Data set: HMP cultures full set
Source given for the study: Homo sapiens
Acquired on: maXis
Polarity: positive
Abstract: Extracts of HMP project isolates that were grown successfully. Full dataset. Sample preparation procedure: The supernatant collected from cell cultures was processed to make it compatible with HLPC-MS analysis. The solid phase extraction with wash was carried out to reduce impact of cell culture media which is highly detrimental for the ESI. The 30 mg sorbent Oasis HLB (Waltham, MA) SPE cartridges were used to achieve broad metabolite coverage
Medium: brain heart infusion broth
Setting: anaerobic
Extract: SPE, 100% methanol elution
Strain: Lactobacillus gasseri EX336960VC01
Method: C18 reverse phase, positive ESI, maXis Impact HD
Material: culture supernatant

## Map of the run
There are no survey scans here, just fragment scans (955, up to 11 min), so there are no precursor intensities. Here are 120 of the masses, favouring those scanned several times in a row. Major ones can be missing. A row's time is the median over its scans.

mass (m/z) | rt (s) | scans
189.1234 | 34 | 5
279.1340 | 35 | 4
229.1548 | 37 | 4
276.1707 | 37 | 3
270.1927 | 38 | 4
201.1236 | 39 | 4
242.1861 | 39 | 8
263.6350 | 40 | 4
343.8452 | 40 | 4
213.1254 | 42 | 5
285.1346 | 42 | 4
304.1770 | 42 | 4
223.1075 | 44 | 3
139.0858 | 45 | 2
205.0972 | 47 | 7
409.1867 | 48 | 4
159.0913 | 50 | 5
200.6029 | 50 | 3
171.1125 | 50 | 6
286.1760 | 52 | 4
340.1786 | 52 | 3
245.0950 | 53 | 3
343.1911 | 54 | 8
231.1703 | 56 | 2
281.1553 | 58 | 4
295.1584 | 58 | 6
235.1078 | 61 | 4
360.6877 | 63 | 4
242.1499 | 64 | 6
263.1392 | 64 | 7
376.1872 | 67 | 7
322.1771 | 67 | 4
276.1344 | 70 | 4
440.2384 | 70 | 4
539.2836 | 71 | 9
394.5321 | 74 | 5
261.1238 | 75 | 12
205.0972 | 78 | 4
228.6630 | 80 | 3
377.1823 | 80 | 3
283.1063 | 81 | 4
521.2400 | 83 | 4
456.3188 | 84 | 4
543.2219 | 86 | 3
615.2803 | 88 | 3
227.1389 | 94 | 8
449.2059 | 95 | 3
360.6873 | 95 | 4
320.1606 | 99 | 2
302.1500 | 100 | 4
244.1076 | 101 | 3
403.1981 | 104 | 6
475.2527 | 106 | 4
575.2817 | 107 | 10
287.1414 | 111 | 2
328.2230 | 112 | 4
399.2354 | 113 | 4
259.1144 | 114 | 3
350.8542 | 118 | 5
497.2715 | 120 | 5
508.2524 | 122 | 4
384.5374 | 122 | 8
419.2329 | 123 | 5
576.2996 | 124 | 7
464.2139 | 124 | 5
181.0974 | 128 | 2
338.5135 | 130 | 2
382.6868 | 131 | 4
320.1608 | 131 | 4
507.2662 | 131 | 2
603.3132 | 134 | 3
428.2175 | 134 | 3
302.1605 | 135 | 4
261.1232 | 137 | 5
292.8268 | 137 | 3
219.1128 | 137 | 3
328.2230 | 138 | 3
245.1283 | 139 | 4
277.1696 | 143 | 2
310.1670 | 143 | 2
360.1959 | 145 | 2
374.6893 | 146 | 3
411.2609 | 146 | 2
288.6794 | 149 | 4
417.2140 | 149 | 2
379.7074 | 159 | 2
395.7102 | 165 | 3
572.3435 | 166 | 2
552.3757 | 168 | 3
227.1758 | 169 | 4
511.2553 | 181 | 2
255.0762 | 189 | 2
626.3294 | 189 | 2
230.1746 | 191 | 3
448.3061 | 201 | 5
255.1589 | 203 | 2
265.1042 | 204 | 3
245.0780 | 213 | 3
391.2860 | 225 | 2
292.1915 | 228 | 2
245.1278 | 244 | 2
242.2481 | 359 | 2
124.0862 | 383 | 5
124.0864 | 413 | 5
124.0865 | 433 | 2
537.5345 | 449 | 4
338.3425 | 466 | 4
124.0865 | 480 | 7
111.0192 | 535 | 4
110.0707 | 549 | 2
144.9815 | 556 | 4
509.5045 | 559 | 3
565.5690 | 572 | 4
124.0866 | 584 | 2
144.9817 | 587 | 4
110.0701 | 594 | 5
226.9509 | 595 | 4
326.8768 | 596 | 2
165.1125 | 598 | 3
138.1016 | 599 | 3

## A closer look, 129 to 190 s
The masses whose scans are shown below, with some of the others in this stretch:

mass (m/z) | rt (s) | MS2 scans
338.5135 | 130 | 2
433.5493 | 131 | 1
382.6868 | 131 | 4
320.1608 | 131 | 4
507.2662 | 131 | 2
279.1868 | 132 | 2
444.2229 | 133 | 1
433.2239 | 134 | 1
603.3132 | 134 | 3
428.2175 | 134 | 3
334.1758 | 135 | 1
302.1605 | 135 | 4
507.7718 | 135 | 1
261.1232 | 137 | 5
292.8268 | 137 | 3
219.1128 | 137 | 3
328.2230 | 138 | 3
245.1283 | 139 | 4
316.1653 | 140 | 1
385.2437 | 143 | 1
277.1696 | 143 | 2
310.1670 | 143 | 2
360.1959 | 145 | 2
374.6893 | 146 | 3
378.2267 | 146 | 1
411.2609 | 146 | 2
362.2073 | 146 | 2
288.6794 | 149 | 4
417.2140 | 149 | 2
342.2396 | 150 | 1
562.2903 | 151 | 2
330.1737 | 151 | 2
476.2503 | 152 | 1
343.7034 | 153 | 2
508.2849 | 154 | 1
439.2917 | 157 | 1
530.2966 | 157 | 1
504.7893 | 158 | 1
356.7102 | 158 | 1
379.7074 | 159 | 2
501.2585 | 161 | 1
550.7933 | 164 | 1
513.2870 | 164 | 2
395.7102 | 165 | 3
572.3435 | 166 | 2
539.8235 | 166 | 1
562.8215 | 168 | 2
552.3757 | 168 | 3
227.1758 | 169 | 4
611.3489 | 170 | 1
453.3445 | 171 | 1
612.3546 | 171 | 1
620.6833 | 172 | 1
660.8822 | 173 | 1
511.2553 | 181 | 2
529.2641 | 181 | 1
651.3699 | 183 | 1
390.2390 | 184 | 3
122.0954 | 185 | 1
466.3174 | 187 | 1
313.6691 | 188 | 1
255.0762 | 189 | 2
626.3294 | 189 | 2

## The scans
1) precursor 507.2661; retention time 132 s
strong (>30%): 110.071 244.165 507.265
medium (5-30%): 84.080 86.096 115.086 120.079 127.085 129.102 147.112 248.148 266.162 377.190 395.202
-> By mass alone: 147.112 C6H15N2O2+, 115.086 C5H11N2O+, 86.096 C5H12N+, 84.080 C5H10N+. Often a marker: 84.080 (lysine or pipecolate immonium); isomers are possible. Candidate ion formulas, none certain: C21H39N4O10+ 0.08. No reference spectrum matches.

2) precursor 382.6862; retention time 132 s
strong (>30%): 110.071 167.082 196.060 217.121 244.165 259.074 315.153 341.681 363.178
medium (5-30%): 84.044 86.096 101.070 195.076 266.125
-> By mass alone: 101.070 C4H9N2O+, 86.096 C5H12N+. Often a marker: 86.096 (leucine or isoleucine immonium); isomers are possible. No formula scored well. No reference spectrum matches.

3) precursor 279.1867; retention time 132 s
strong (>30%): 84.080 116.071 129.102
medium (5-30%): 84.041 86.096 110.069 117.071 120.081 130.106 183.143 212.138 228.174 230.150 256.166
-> Ion formula probably C19H23N2+. A better scan would help confirm this. Much of the strong signal is not assigned to this ion.

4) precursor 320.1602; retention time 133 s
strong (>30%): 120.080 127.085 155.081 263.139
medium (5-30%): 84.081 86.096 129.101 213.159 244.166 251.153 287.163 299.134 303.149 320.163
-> [M+H]+ of C16H21N3O4; a weak lead is Gly-Pro-Phe, NCC(=O)N1CCCC1C(=O)NC(Cc1ccccc1)C(=O)O or something close to it. Class: Polypeptides.
Peak assignments:
  m/z 320.163 C16H22N3O4+ precursor
  m/z 263.139 C14H19N2O3+ loss of C2H3NO
  m/z 155.081 C7H11N2O2+
  m/z 129.101 C6H13N2O+
  m/z 127.085 C6H11N2O+
  m/z 86.096 C5H12N+
  m/z 84.081 C5H10N+

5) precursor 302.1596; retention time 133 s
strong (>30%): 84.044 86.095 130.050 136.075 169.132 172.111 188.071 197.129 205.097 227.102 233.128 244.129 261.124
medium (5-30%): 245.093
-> By mass alone: 130.050 C5H8NO3+, 86.095 C5H12N+, 84.044 C4H6NO+. Often a marker: 86.095 (leucine or isoleucine immonium), 84.044 (glutamate or glutamine fragment); isomers are possible. No formula scored well. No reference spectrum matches.

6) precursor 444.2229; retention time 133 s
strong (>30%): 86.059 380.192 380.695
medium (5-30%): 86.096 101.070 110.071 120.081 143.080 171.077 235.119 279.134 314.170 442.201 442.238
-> By mass alone: 101.070 C4H9N2O+, 86.096 C5H12N+, 86.059 C4H8NO+. No formula scored well. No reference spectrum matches.

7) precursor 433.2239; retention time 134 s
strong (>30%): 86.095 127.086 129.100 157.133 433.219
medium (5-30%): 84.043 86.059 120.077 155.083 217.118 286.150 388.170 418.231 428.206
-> By mass alone: 86.095 C5H12N+, 86.059 C4H8NO+. Often a marker: 86.095 (leucine or isoleucine immonium); isomers are possible. No formula scored well. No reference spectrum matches.

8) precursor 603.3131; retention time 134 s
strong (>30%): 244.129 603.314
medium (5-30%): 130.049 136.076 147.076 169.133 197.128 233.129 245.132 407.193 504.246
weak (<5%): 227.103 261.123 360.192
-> [M+H]+ of C29H42N6O8; probably CC(C)C(N)C(=O)N1CCCC1C(=O)NC(Cc1ccc(O)cc1)C(=O)N1CCCC1C(=O)NC(CCC(N)=O)C(=O)O or a near isomer. Class: Polypeptides.
Peak assignments:
  m/z 603.314 C29H43N6O8+ precursor
  m/z 504.246 C24H34N5O7+ loss of C5H9NO
  m/z 261.123 C14H17N2O3+
  m/z 244.129 C10H18N3O4+
  m/z 233.129 C13H17N2O2+
  m/z 197.128 C10H17N2O2+
  m/z 169.133 C9H17N2O+
  m/z 147.076 C5H11N2O3+
  m/z 136.076 C8H10NO+
  m/z 130.049 C5H8NO3+

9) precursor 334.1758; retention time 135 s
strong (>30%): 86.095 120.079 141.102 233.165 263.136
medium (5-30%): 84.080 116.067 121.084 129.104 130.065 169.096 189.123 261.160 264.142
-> [M+H]+ of C17H23N3O4; a weak lead is Ala-Pro-Phe, CC(N)C(=O)N1CCCC1C(=O)NC(Cc1ccccc1)C(=O)O or something close to it. Class: Polypeptides.
Peak assignments:
  m/z 263.136 C14H19N2O3+ loss of C3H5NO
  m/z 261.160 C15H21N2O2+ loss of C2H3NO2
  m/z 233.165 C14H21N2O+
  m/z 189.123 C8H17N2O3+
  m/z 169.096 C8H13N2O2+
  m/z 141.102 C7H13N2O+
  m/z 130.065 C9H8N+
  m/z 86.095 C5H12N+
  m/z 84.080 C5H10N+

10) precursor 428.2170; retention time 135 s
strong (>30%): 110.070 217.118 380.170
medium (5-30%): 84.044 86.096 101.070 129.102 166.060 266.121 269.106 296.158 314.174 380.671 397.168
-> By mass alone: 101.070 C4H9N2O+, 86.096 C5H12N+, 84.044 C4H6NO+. Often a marker: 86.096 (leucine or isoleucine immonium), 84.044 (glutamate or glutamine fragment); isomers are possible. Candidate ion formulas, none certain: C23H30N3O5+ 0.36. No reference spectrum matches.

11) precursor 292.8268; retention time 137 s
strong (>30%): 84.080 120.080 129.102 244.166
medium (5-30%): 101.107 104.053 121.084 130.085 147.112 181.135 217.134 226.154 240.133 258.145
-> By mass alone: 84.080 C5H10N+. Often a marker: 84.080 (lysine or pipecolate immonium); isomers are possible. No formula scored well. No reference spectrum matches.

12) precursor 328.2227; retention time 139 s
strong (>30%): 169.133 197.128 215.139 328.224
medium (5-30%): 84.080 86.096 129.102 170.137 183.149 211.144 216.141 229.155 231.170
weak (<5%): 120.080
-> C16H30N3O4+; most likely C16H29N3O4 as [M+H]+. No structure assigned.
Peak assignments:
  m/z 328.224 C16H30N3O4+ precursor
  m/z 231.170 C11H23N2O3+ loss of C5H7NO
  m/z 229.155 C11H21N2O3+ loss of C5H9NO
  m/z 215.139 C10H19N2O3+
  m/z 211.144 C11H19N2O2+
  m/z 197.128 C10H17N2O2+
  m/z 183.149 C10H19N2O+
  m/z 169.133 C9H17N2O+
  m/z 129.102 C6H13N2O+
  m/z 86.096 C5H12N+
  m/z 84.080 C5H10N+
Ranked candidates for C16H29N3O4 [M+H]+:
  Ile-Pro-Val, CCC(C)C(N)C(=O)N1CCCC1C(=O)NC(C(=O)O)C(C)C 28%
  Leu-Pro-Val, CC(C)CC(N)C(=O)N1CCCC1C(=O)NC(C(=O)O)C(C)C 14%
  Diprotin B, CC(C)CC(NC(=O)C1CCCN1C(=O)C(N)C(C)C)C(=O)O 8%
  CCC(C)C(NC(=O)C1CCCN1C(=O)C(N)C(C)C)C(=O)O 6%
  none of these 44%

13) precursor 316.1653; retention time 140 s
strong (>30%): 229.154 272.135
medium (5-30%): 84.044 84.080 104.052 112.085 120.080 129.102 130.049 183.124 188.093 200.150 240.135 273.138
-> By mass alone: 130.049 C5H8NO3+, 84.080 C5H10N+, 84.044 C4H6NO+. Often a marker: 84.080 (lysine or pipecolate immonium), 84.044 (glutamate or glutamine fragment); isomers are possible. No formula scored well. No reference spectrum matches.

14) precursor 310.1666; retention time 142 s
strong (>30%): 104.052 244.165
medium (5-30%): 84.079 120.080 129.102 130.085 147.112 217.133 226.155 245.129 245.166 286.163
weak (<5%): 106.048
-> By mass alone: 84.079 C5H10N+. Often a marker: 84.079 (lysine or pipecolate immonium); isomers are possible. No formula scored well. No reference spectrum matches.

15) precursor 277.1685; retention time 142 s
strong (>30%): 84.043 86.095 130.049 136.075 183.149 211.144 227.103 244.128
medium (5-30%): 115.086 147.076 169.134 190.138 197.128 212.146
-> By mass alone: 169.134 C9H17N2O+, 115.086 C5H11N2O+, 86.095 C5H12N+. Often a marker: 86.095 (leucine or isoleucine immonium); isomers are possible. No formula scored well. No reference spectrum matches.

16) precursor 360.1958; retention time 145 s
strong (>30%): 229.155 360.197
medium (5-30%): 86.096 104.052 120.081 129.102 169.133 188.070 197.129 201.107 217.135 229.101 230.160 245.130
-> C16H30N3O4S+; most likely C16H29N3O4S as [M+H]+. No structure assigned.
Peak assignments:
  m/z 360.197 C16H30N3O4S+ precursor
  m/z 245.130 C11H21N2O2S+
  m/z 229.155 C11H21N2O3+
  m/z 229.101 C10H17N2O2S+
  m/z 217.135 C10H21N2OS+
  m/z 197.129 C10H17N2O2+
  m/z 188.070 C11H10NO2+
  m/z 169.133 C9H17N2O+
  m/z 129.102 C6H13N2O+
  m/z 104.052 C4H10NS+
  m/z 86.096 C5H12N+
Ranked candidates for C16H29N3O4S [M+H]+:
  Met-Pro-Ile, CCC(C)C(NC(=O)C1CCCN1C(=O)C(N)CCSC)C(=O)O 26%
  Met-Pro-Leu, CSCCC(N)C(=O)N1CCCC1C(=O)NC(CC(C)C)C(=O)O 21%
  none of these 53%

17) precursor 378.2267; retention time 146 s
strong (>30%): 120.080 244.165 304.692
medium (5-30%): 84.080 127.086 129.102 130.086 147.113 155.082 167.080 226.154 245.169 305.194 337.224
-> By mass alone: 84.080 C5H10N+. Often a marker: 84.080 (lysine or pipecolate immonium); isomers are possible. No formula scored well. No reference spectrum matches.

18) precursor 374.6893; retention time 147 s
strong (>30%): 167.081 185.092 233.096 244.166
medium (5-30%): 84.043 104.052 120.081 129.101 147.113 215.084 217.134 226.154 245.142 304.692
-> No formula scored well. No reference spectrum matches.

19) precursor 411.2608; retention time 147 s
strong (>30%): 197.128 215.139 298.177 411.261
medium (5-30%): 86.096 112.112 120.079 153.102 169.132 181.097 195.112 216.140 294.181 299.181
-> C20H35N4O5+; most likely C20H34N4O5 as [M+H]+. No structure assigned.
Peak assignments:
  m/z 411.261 C20H35N4O5+ precursor
  m/z 294.181 C15H24N3O3+
  m/z 215.139 C10H19N2O3+
  m/z 197.128 C10H17N2O2+
  m/z 195.112 C10H15N2O2+
  m/z 181.097 C9H13N2O2+
  m/z 169.132 C9H17N2O+
  m/z 153.102 C8H13N2O+
  m/z 112.112 C7H14N+
  m/z 86.096 C5H12N+

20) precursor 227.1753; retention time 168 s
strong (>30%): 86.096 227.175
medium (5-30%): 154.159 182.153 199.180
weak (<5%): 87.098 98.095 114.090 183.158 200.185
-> [M+H]+ of C12H22N2O2; a weak lead is Cyclo(L-leucyl-leucyl), CC(C)CC1NC(=O)C(CC(C)C)NC1=O or something close to it. Class: Carboxylic acids and derivatives.
Peak assignments:
  m/z 227.175 C12H23N2O2+ precursor
  m/z 199.180 C11H23N2O+ loss of CO
  m/z 182.153 C11H20NO+ loss of CH3NO
  m/z 154.159 C10H20N+ loss of C2H3NO2
  m/z 114.090 C6H12NO+
  m/z 86.096 C5H12N+

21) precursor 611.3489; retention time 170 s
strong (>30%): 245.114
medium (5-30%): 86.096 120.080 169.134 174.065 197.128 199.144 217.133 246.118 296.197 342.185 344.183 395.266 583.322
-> By mass alone: 169.134 C9H17N2O+, 86.096 C5H12N+. Often a marker: 86.096 (leucine or isoleucine immonium); isomers are possible. No formula scored well. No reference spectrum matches.

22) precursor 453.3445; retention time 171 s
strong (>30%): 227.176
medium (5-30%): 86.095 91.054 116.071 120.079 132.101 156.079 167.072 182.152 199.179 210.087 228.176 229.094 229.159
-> Elutes with scan 20, and the two masses fit one molecule, C12H22N2O2, as [M+H]+ there and [2M+H]+ here. That would make the ion C24H45N4O4+.
Peak assignments:
  m/z 229.159 C16H21O+
  m/z 227.176 C12H23N2O2+
  m/z 210.087 C9H12N3O3+
  m/z 199.179 C11H23N2O+
  m/z 156.079 C11H10N+
  m/z 132.101 C6H14NO2+
  m/z 116.071 C5H10NO2+
  m/z 91.054 C7H7+
  m/z 86.095 C5H12N+

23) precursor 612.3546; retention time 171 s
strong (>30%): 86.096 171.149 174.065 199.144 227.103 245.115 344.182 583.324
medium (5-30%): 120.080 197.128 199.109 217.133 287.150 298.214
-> By mass alone: 86.096 C5H12N+. Often a marker: 86.096 (leucine or isoleucine immonium); isomers are possible. No formula scored well. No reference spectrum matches.

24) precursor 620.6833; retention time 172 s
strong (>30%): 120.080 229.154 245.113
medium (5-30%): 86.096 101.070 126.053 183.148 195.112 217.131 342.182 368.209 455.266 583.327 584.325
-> By mass alone: 101.070 C4H9N2O+, 86.096 C5H12N+. No formula scored well. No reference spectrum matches.

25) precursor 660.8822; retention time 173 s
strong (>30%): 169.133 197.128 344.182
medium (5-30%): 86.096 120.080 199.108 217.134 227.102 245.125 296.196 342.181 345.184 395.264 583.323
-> By mass alone: 86.096 C5H12N+. Often a marker: 86.096 (leucine or isoleucine immonium); isomers are possible. No formula scored well. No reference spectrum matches.

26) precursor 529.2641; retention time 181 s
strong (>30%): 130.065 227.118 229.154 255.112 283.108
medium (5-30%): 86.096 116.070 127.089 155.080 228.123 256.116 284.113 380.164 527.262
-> Ion formula probably C27H37N4O7+. This ion alone may not settle the call.
Peak assignments:
  m/z 380.164 C26H22NO2+
  m/z 283.108 C16H15N2O3+
  m/z 255.112 C15H15N2O2+
  m/z 229.154 C11H21N2O3+
  m/z 227.118 C14H15N2O+
  m/z 155.080 C7H11N2O2+
  m/z 130.065 C9H8N+
  m/z 116.070 C5H10NO2+
  m/z 86.096 C5H12N+

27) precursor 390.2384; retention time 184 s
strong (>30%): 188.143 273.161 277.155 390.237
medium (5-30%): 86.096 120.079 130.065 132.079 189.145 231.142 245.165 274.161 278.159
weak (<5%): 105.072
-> Ion formula probably C21H32N3O4+.
Peak assignments:
  m/z 390.237 C21H32N3O4+ precursor
  m/z 277.155 C15H21N2O3+
  m/z 273.161 C16H21N2O2+
  m/z 245.165 C15H21N2O+
  m/z 188.143 C13H18N+
  m/z 132.079 C9H10N+
  m/z 130.065 C9H8N+
  m/z 86.096 C5H12N+

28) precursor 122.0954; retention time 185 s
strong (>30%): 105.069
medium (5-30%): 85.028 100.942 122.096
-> Ion formula probably C8H12N+. A better scan would help confirm this.
Peak assignments:
  m/z 122.096 C8H12N+ precursor
  m/z 105.069 C8H9+ loss of NH3

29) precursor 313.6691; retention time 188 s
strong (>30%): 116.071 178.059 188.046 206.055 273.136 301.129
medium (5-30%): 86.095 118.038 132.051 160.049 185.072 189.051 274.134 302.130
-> By mass alone: 86.095 C5H12N+. Often a marker: 86.095 (leucine or isoleucine immonium); isomers are possible. No formula scored well. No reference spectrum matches.

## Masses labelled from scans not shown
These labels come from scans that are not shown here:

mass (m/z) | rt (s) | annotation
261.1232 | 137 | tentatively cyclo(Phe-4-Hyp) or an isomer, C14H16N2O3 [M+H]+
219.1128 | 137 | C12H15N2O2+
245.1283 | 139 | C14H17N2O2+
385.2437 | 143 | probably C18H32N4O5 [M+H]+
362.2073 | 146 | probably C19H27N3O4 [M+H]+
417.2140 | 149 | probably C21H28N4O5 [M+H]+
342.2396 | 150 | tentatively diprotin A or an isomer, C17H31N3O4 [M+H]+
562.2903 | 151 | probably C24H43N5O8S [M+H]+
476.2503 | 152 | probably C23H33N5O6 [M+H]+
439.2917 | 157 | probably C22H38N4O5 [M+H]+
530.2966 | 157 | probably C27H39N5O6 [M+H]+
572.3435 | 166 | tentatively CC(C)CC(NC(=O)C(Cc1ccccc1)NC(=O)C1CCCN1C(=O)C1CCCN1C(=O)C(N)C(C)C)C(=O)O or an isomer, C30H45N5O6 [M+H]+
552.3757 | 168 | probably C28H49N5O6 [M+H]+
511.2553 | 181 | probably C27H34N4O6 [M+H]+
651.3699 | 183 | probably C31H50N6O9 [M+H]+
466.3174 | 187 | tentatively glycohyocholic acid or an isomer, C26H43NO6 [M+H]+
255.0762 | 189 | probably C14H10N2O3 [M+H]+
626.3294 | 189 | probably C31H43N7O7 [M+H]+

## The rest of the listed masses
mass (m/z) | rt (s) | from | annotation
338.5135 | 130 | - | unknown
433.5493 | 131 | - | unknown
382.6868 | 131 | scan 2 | unknown
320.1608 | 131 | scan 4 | tentatively Gly-Pro-Phe or an isomer, C16H21N3O4 [M+H]+
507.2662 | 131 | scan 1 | unknown
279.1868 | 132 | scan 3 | tentatively C19H23N2+ (the spectrum may be mixed)
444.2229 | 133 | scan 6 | unknown
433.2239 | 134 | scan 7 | unknown
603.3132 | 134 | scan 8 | likely CC(C)C(N)C(=O)N1CCCC1C(=O)NC(Cc1ccc(O)cc1)C(=O)N1CCCC1C(=O)NC(CCC(N)=O)C(=O)O or an isomer, C29H42N6O8 [M+H]+
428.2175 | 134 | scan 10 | unknown
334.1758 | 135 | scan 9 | tentatively Ala-Pro-Phe or an isomer, C17H23N3O4 [M+H]+
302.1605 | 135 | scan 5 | unknown
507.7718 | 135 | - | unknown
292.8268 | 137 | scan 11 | unknown
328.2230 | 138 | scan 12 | probably C16H29N3O4 [M+H]+
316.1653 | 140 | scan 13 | unknown
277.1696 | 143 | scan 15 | unknown
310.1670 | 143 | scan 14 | unknown
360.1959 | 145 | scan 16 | probably C16H29N3O4S [M+H]+
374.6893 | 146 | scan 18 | unknown
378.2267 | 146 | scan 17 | unknown
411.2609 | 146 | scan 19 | probably C20H34N4O5 [M+H]+
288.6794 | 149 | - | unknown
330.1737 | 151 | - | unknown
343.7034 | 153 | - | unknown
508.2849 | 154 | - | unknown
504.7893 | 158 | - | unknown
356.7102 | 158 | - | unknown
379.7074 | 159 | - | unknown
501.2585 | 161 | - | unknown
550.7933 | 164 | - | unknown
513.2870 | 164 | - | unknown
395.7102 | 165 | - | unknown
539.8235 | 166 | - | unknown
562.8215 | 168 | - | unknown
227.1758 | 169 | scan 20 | tentatively Cyclo(L-leucyl-leucyl) or an isomer, C12H22N2O2 [M+H]+
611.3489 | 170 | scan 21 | unknown
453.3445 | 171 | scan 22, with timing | probably [2M+H]+ of the molecule that gives 227.1758 (tentatively Cyclo(L-leucyl-leucyl) or an isomer)
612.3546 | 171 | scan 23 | unknown
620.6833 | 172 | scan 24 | unknown
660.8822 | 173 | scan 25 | unknown
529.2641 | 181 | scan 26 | tentatively C27H37N4O7+
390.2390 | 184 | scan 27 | tentatively C21H32N3O4+
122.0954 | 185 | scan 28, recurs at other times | tentatively C8H12N+ (perhaps background, or a peak's tail)
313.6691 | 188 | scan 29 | unknown

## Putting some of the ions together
- At 169 s, 2 masses probably come from one molecule, tentatively Cyclo(L-leucyl-leucyl) or an isomer (C12H22N2O2): 227.1758 [M+H]+ and 453.3445 [2M+H]+.